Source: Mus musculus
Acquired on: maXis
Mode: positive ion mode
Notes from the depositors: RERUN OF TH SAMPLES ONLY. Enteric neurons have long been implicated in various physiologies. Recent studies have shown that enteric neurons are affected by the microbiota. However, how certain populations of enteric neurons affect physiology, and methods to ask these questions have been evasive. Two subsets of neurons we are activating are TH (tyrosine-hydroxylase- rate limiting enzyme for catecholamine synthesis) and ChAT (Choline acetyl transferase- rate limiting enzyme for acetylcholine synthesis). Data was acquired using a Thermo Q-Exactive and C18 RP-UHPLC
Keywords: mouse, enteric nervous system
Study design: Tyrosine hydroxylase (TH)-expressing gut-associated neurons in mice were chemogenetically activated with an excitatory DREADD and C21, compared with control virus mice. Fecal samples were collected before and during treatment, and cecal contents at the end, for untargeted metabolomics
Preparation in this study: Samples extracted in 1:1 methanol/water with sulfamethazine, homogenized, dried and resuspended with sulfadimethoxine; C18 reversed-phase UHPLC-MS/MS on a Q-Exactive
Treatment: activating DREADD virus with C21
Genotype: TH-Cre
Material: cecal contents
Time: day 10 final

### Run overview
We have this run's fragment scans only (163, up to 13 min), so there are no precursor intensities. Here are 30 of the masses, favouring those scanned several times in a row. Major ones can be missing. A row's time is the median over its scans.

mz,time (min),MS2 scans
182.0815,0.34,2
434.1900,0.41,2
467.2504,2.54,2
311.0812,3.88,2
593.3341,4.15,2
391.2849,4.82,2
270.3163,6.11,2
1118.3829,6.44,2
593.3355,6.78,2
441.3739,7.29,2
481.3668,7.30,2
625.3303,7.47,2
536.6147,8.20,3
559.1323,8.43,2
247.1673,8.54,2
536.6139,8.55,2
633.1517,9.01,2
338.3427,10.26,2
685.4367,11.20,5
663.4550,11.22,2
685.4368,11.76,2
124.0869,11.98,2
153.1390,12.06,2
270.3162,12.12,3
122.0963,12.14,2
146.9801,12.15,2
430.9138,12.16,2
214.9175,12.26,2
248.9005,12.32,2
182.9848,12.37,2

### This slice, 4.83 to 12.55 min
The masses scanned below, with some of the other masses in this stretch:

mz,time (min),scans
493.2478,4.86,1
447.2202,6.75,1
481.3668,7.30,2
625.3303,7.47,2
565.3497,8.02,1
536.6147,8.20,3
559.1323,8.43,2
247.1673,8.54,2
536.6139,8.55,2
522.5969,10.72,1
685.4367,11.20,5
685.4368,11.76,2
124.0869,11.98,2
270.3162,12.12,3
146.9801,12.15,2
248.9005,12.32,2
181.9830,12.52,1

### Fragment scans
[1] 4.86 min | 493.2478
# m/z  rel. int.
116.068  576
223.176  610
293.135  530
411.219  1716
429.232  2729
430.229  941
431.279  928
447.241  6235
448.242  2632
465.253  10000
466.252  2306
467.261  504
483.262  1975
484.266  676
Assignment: Losses from the precursor: CO to 465.253, CH2O2 to 447.241, CH2O2 + H2O to 429.232. Formula candidates: C24H37N4O5S+, score 0.13.

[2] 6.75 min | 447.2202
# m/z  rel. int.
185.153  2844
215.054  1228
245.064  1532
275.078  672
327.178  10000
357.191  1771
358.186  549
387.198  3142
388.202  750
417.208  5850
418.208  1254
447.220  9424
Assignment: Losses from the precursor: CH2O to 417.208, C2H4O2 to 387.198.

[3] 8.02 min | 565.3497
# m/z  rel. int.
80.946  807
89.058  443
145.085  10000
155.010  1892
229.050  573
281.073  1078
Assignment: Tentative composition C28H54O9P+.
Peak formulas, by exact mass: 145.085 = C7H13O3+; 155.010 = C3H8O5P+; 229.050 = C13H9O4+

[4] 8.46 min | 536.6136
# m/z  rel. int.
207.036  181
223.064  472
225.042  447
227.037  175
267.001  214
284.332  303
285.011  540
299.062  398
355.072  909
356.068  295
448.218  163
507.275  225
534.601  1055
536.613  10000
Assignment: Likely siloxane background ion. Confidence 0.95.

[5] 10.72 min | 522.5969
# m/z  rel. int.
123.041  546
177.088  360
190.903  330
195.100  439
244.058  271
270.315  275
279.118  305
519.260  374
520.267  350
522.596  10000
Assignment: Tentative composition C36H76N+.

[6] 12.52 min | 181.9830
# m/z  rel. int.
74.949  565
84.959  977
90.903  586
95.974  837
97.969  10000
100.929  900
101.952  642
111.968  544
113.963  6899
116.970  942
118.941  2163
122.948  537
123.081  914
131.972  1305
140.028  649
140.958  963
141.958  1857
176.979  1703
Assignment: Likely inorganic or metal-containing ion. Confidence 0.80.

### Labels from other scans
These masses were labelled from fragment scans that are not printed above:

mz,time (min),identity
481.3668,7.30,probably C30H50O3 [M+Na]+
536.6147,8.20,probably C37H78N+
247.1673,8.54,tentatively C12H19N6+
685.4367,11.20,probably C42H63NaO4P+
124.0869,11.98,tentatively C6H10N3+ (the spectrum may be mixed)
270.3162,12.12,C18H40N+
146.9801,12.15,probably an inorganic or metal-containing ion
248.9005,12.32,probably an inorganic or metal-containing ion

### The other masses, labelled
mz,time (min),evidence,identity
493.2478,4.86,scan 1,no label
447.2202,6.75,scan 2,no label
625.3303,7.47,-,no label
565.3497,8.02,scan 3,tentatively C28H54O9P+
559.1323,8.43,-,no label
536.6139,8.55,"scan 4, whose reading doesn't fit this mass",no label
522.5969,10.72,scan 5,tentatively C36H76N+
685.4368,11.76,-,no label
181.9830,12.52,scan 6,probably an inorganic or metal-containing ion